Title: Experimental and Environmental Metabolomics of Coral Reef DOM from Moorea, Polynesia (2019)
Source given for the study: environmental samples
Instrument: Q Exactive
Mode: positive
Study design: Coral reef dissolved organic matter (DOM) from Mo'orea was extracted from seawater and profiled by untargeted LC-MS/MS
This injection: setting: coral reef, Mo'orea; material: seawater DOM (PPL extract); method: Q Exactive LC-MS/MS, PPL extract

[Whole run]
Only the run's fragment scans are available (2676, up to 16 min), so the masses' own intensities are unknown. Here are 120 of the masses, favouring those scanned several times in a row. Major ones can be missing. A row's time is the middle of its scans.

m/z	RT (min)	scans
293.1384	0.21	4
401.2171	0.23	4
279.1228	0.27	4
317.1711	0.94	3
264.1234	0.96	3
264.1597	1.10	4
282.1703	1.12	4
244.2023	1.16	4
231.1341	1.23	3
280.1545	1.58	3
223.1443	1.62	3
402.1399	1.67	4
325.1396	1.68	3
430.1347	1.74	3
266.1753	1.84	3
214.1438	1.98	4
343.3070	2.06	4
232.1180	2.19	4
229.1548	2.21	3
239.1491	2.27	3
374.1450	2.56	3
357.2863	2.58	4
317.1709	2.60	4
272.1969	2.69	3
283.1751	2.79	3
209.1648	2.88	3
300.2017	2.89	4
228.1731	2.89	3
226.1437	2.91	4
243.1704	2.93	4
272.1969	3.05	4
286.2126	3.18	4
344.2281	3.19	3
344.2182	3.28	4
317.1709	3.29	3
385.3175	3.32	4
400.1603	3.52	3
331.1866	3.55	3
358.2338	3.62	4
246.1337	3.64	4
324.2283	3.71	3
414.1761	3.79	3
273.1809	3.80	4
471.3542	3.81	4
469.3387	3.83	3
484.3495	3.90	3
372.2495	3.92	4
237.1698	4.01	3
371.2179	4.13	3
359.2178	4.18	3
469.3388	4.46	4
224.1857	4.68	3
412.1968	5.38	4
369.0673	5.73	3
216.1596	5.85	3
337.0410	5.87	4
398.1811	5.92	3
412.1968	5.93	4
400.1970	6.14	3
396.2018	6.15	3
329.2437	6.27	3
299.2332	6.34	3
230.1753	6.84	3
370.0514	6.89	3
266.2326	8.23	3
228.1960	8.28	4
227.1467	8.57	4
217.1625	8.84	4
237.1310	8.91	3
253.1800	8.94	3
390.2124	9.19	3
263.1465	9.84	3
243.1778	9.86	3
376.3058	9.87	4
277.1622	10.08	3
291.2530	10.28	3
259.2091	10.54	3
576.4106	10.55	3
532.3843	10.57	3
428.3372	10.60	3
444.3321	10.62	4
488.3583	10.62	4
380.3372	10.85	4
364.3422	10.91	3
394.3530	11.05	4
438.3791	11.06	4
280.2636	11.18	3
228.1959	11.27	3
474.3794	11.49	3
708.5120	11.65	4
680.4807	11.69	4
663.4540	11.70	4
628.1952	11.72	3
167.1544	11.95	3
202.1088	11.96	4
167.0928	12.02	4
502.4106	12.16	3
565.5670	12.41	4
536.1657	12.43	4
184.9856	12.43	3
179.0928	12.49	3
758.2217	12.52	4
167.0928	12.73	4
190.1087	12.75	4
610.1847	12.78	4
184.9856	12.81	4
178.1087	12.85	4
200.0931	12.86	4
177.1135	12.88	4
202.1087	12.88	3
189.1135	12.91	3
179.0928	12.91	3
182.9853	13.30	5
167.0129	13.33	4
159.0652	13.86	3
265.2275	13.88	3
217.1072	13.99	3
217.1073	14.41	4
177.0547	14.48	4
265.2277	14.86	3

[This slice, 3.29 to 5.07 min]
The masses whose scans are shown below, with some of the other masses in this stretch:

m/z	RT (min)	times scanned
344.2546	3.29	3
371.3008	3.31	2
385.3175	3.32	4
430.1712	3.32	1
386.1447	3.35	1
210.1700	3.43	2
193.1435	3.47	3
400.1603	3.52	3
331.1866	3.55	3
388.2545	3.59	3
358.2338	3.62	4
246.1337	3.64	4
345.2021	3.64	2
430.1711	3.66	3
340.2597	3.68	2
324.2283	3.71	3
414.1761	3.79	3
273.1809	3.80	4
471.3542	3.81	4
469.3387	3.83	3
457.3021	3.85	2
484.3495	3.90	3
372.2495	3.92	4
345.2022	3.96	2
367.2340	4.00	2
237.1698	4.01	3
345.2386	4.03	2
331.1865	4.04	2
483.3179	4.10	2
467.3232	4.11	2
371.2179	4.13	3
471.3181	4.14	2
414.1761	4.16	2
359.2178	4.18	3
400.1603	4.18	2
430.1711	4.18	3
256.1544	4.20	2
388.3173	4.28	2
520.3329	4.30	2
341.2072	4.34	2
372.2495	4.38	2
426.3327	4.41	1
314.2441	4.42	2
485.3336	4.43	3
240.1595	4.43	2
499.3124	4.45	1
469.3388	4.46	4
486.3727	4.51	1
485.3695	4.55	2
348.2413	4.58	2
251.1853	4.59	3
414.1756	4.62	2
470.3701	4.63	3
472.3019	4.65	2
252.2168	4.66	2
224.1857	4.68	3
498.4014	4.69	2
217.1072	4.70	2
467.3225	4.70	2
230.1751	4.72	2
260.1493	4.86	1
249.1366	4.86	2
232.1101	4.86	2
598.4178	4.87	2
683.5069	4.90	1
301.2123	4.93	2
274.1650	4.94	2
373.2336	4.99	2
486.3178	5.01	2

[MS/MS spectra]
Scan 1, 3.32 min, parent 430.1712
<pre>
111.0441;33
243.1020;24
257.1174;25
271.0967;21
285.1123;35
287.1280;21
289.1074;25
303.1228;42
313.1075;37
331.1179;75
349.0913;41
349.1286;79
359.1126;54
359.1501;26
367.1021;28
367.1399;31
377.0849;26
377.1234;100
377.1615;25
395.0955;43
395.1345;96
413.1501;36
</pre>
Likely formula C19H24O10 ([M+NH4]+, ion C19H28NO10+).

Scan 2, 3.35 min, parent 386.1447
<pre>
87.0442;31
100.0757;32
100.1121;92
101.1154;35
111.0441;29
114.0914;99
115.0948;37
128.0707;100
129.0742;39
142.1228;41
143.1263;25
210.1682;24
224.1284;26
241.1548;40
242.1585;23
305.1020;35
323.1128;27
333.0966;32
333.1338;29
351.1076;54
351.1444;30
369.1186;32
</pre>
The ion is C17H24NO9+.

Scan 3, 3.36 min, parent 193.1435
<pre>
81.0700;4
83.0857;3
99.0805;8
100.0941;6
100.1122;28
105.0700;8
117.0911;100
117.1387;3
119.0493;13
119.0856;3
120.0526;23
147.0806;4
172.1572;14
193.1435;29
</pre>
Likely formula C9H20O4 ([M+H]+, ion C9H21O4+).

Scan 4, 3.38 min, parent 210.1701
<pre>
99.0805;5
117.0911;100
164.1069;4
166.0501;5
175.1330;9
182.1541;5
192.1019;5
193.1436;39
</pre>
Appears at about the same time as scan 3, and together they fit one molecule, C9H20O4, as [M+H]+ there and [M+NH4]+ here. The ion is then C9H24NO4+.
Ranked candidates for C9H20O4 [M+NH4]+:
  1-[2-(2-hydroxypropoxy)propoxy]propan-2-ol, CC(O)COCC(C)OCC(C)O, p=0.12
  3-[3-(3-hydroxypropoxy)propoxy]propan-1-ol, OCCCOCCCOCCCO, p=0.08
  none of these, p=0.80

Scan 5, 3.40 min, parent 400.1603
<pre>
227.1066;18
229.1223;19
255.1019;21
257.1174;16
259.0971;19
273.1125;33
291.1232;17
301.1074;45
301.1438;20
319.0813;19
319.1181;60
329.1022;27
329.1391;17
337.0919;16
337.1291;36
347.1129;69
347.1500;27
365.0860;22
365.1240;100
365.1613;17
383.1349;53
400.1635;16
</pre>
The ion is C18H26NO9+.

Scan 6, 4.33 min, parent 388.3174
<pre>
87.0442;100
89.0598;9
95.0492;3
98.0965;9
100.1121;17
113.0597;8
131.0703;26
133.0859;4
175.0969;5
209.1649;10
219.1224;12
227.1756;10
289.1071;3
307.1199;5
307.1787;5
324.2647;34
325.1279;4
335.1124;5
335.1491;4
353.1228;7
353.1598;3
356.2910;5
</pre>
Likely formula C20H41N3O4 ([M+H]+, ion C20H42N3O4+). This scan alone may not settle the call.

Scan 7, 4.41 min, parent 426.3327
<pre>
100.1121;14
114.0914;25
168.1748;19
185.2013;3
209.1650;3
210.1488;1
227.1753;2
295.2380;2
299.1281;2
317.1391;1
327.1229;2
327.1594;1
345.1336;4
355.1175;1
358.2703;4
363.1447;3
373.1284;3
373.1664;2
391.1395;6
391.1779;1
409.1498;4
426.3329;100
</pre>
Precursor loses C5H8 to 358.2703. By mass alone: 168.1748 C11H22N+, 114.0914 C6H12NO+, 100.1121 C6H14N+. Tentative formulas, best first: C23H44N3O4+, score 0.44. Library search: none.

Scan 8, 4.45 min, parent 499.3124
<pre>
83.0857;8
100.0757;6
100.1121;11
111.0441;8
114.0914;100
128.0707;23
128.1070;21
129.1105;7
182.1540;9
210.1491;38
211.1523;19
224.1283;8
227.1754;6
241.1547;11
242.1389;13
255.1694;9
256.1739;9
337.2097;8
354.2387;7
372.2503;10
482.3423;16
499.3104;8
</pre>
By mass alone: 128.1070 C7H14NO+, 128.0707 C6H10NO2+, 114.0914 C6H12NO+, 111.0441 C6H7O2+, 100.1121 C6H14N+. Tentative formulas, best first: C24H43N4O7+, score 0.17. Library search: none.

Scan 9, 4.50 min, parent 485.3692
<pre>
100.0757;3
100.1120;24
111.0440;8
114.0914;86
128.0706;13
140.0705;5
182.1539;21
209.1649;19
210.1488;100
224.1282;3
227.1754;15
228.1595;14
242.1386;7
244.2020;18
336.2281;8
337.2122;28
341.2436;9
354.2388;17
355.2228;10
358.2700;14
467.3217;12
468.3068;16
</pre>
Likely formula C25H48N4O5 ([M+H]+, ion C25H49N4O5+). This scan alone may not settle the call.

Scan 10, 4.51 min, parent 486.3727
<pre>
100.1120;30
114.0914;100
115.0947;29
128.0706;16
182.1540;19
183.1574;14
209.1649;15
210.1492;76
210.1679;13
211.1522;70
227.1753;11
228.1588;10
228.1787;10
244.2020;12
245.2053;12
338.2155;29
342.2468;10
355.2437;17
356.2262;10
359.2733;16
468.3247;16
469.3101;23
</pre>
Likely formula C25H48N4O5 ([M+H]+, ion C25H49N4O5+). What was isolated is the M+1 isotope of that ion.

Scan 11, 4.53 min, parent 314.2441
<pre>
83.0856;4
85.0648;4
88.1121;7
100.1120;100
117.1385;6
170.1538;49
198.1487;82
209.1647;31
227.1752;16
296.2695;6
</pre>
Likely formula C16H31N3O3 ([M+H]+, ion C16H32N3O3+). This scan alone may not settle the call.

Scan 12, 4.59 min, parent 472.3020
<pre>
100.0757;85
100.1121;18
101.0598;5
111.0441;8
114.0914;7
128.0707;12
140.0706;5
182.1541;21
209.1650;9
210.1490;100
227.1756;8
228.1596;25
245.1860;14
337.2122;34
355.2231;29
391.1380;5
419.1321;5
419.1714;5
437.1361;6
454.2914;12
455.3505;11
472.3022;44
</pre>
Precursor loses H2O to 454.2914. Likely formula C23H41N3O7 ([M+H]+, ion C23H42N3O7+). Class: Carboxylic acids and derivatives.

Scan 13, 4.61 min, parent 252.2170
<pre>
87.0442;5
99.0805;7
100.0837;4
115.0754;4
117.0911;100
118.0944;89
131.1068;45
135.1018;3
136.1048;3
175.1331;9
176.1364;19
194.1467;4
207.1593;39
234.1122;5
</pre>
Precursor loses C2H7N to 207.1593. Likely formula C12H26O4 ([M+NH4]+, ion C12H30NO4+).

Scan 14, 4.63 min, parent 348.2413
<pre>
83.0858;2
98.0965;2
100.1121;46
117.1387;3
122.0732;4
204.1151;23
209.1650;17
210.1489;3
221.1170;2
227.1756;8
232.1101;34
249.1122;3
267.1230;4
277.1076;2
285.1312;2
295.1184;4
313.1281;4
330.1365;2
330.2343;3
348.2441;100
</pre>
By mass alone: 117.1387 C6H17N2+, 100.1121 C6H14N+, 83.0858 C6H11+. No formula scored well. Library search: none.

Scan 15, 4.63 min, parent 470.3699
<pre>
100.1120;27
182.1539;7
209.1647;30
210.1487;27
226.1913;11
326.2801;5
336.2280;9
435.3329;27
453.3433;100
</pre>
Precursor loses NH3 to 453.3433, H2O + NH3 to 435.3329. Tentatively O=C1CCCCC(=O)NCCCCCCNC(=O)CCCCC(=O)NCCCCCCN1 (C24H44N4O4, [M+NH4]+). Class: Lactams.
Ranked candidates for C24H44N4O4 [M+NH4]+:
  O=C1CCCCC(=O)NCCCCCCNC(=O)CCCCC(=O)NCCCCCCN1, p=0.68
  none of these, p=0.32

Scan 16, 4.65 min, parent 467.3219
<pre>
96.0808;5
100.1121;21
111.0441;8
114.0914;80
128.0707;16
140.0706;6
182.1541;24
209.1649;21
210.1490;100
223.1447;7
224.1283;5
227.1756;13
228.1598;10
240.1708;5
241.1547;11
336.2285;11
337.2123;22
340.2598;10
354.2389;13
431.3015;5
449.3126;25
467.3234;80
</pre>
Likely formula C24H42N4O5 ([M+H]+, ion C24H43N4O5+).

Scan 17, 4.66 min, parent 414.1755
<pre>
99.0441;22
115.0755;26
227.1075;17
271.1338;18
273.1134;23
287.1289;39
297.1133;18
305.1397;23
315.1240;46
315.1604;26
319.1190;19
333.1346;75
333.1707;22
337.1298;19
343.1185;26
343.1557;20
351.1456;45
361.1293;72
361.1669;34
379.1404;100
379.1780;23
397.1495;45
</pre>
Precursor loses NH3 to 397.1495. Likely formula C19H24O9 ([M+NH4]+, ion C19H28NO9+).

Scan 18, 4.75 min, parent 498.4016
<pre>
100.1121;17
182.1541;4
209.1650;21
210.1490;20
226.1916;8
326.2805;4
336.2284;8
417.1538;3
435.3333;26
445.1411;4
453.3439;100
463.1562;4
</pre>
Precursor loses C2H7N to 453.3439. Best ion formula, uncertain: C25H56NO8+. This spectrum alone may not be enough to confirm it.

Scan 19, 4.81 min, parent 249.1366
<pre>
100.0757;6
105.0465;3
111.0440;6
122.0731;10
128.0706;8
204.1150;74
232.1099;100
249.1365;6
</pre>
Precursor loses NH3 to 232.1099, CH3NO to 204.1150. Likely formula C11H21ClN2O2 ([M+H]+, ion C11H22ClN2O2+). Class: Fatty Acyls.
Ranked candidates for C11H21ClN2O2 [M+H]+:
  NC(=O)CCCCC(=O)NCCCCCCl (in silico), p=0.21
  none of these, p=0.79

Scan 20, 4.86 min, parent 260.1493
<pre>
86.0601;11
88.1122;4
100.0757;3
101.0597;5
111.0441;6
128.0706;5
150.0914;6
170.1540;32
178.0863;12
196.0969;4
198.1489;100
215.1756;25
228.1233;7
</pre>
Likely formula C12H21NO5 ([M+H]+, ion C12H22NO5+).
Ranked candidates for C12H21NO5 [M+H]+:
  O=C(O)CCCCCCC(=O)NCCCC(=O)O (in silico), p=0.10
  none of these, p=0.90

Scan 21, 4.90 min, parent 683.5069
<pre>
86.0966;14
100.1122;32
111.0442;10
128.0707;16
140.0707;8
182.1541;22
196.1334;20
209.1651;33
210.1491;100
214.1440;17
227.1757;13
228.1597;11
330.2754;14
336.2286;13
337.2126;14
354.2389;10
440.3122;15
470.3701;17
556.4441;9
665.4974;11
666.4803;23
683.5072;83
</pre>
Precursor loses NH3 to 666.4803, H2O to 665.4974. Likely formula C35H66N6O7 ([M+H]+, ion C35H67N6O7+).

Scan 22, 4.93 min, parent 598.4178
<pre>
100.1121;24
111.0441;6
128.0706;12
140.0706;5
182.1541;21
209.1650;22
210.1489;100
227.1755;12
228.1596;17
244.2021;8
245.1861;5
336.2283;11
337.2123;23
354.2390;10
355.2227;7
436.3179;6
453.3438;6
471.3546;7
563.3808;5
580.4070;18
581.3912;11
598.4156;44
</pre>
Precursor loses NH3 to 581.3912, H2O to 580.4070. Likely formula C30H55N5O7 ([M+H]+, ion C30H56N5O7+).

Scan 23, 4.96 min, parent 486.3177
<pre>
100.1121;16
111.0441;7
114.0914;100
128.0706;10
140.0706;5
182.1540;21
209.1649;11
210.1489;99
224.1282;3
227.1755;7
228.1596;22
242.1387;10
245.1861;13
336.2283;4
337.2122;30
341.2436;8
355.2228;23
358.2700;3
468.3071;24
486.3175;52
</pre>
Precursor loses H2O to 468.3071. Tentatively O=C(O)CCCCCNC(=O)CCCCCNC(=O)CCCCCNC(=O)CCCCC(=O)O or a related isomer (C24H43N3O7, [M+H]+). Class: Carboxylic acids and derivatives.
Ranked candidates for C24H43N3O7 [M+H]+:
  O=C(O)CCCCCNC(=O)CCCCCNC(=O)CCCCCNC(=O)CCCCC(=O)O, p=0.18
  none of these, p=0.82

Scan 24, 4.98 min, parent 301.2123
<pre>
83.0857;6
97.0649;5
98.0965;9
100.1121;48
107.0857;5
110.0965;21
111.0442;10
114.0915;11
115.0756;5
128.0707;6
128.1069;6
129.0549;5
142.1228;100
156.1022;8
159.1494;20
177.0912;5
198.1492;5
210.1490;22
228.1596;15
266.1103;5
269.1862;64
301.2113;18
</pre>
Precursor loses CH4O to 269.1862, C3H9NO2 to 210.1490. Likely formula C15H28N2O4 ([M+H]+, ion C15H29N2O4+).

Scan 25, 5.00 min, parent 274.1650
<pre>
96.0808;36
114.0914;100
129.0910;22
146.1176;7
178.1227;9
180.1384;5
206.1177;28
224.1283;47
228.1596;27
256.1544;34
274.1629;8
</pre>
Precursor loses H2O to 256.1544, CH2O2 to 228.1596. Tentatively 6-[(6-methoxy-6-oxohexyl)amino]-6-oxohexanoic acid, COC(=O)CCCCCNC(=O)CCCCC(=O)O (C13H23NO5, [M+H]+). Class: Fatty Acyls.
Ranked candidates for C13H23NO5 [M+H]+:
  6-[(6-methoxy-6-oxohexyl)amino]-6-oxohexanoic acid, COC(=O)CCCCCNC(=O)CCCCC(=O)O, p=0.67
  none of these, p=0.33

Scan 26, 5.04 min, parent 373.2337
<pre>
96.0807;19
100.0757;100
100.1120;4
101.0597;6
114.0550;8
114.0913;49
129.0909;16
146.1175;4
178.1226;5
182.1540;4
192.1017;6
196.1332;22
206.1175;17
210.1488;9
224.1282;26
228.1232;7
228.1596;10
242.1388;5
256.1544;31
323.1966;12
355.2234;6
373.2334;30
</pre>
Tentatively O=C(O)CCCCNC(=O)CCCCCCC(=O)NCCCCC(=O)O or a related isomer (C18H32N2O6, [M+H]+).

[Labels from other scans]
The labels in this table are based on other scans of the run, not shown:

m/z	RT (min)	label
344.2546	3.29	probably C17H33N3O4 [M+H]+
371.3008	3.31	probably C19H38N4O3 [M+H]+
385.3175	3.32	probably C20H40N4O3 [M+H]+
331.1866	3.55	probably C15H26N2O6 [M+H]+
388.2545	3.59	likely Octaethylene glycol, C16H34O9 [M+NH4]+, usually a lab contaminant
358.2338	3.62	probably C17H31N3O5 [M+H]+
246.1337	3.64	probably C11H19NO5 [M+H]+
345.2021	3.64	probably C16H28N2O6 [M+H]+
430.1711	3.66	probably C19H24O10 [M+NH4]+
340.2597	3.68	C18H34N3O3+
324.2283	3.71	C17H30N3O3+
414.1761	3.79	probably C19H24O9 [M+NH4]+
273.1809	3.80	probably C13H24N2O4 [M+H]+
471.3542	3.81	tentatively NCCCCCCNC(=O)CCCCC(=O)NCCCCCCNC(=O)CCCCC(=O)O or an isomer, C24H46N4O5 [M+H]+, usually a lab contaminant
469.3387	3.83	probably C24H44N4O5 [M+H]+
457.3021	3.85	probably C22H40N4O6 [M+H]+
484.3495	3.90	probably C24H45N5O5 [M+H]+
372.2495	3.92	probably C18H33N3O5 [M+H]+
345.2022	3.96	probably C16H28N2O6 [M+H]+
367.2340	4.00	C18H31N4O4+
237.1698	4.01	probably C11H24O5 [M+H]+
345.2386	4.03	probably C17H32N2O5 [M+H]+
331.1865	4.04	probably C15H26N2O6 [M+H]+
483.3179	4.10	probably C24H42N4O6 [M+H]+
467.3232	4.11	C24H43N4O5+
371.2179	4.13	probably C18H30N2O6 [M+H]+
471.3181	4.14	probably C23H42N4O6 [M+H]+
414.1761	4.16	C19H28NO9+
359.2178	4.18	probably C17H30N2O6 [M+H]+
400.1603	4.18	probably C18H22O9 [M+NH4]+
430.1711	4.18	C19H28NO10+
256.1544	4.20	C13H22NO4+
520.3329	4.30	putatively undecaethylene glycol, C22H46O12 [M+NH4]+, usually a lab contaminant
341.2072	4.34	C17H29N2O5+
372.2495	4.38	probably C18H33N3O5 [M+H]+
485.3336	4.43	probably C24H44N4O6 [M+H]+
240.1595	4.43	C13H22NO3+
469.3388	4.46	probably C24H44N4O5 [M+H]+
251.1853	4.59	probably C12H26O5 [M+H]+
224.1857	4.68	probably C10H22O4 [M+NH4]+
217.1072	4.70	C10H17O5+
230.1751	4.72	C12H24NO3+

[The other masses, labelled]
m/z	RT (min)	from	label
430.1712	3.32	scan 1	probably C19H24O10 [M+NH4]+
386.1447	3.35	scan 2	C17H24NO9+
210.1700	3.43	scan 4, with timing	probably [M+NH4]+ of the molecule that gives 193.1435 (C9H20O4)
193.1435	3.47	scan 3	probably C9H20O4 [M+H]+
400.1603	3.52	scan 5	C18H26NO9+
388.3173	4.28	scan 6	probably C20H41N3O4 [M+H]+
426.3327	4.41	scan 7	no label
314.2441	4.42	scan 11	probably C16H31N3O3 [M+H]+
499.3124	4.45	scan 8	no label
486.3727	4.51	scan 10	perhaps an isotope peak of C25H49N4O5+
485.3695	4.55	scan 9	probably C25H48N4O5 [M+H]+
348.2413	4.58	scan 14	no label
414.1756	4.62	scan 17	probably C19H24O9 [M+NH4]+
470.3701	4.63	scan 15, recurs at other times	tentatively O=C1CCCCC(=O)NCCCCCCNC(=O)CCCCC(=O)NCCCCCCN1, C24H44N4O4 [M+NH4]+, usually a lab contaminant (perhaps background, or a peak's tail)
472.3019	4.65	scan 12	probably C23H41N3O7 [M+H]+
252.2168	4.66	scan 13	probably C12H26O4 [M+NH4]+
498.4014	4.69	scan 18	tentatively C25H56NO8+
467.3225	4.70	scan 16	probably C24H42N4O5 [M+H]+
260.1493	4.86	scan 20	probably C12H21NO5 [M+H]+
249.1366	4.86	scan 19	probably C11H21ClN2O2 [M+H]+
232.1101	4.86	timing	probably [M+H-NH3]+ of the molecule that gives 249.1366 (C11H21ClN2O2)
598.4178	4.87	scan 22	probably C30H55N5O7 [M+H]+
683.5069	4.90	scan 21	probably C35H66N6O7 [M+H]+
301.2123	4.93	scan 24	probably C15H28N2O4 [M+H]+
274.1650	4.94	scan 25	tentatively 6-[(6-methoxy-6-oxohexyl)amino]-6-oxohexanoic acid, C13H23NO5 [M+H]+, usually a lab contaminant
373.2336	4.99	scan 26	tentatively O=C(O)CCCCNC(=O)CCCCCCC(=O)NCCCCC(=O)O or an isomer, C18H32N2O6 [M+H]+, usually a lab contaminant
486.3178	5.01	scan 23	tentatively O=C(O)CCCCCNC(=O)CCCCCNC(=O)CCCCCNC(=O)CCCCC(=O)O or an isomer, C24H43N3O7 [M+H]+, usually a lab contaminant

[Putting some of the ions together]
- At 3.47 min, 2 masses probably come from one molecule, C9H20O4: 193.1435 [M+H]+ and 210.1700 [M+NH4]+.
- At 4.86 min, 2 masses probably come from one molecule, C11H21ClN2O2: 249.1366 [M+H]+ and 232.1101 [M+H-NH3]+.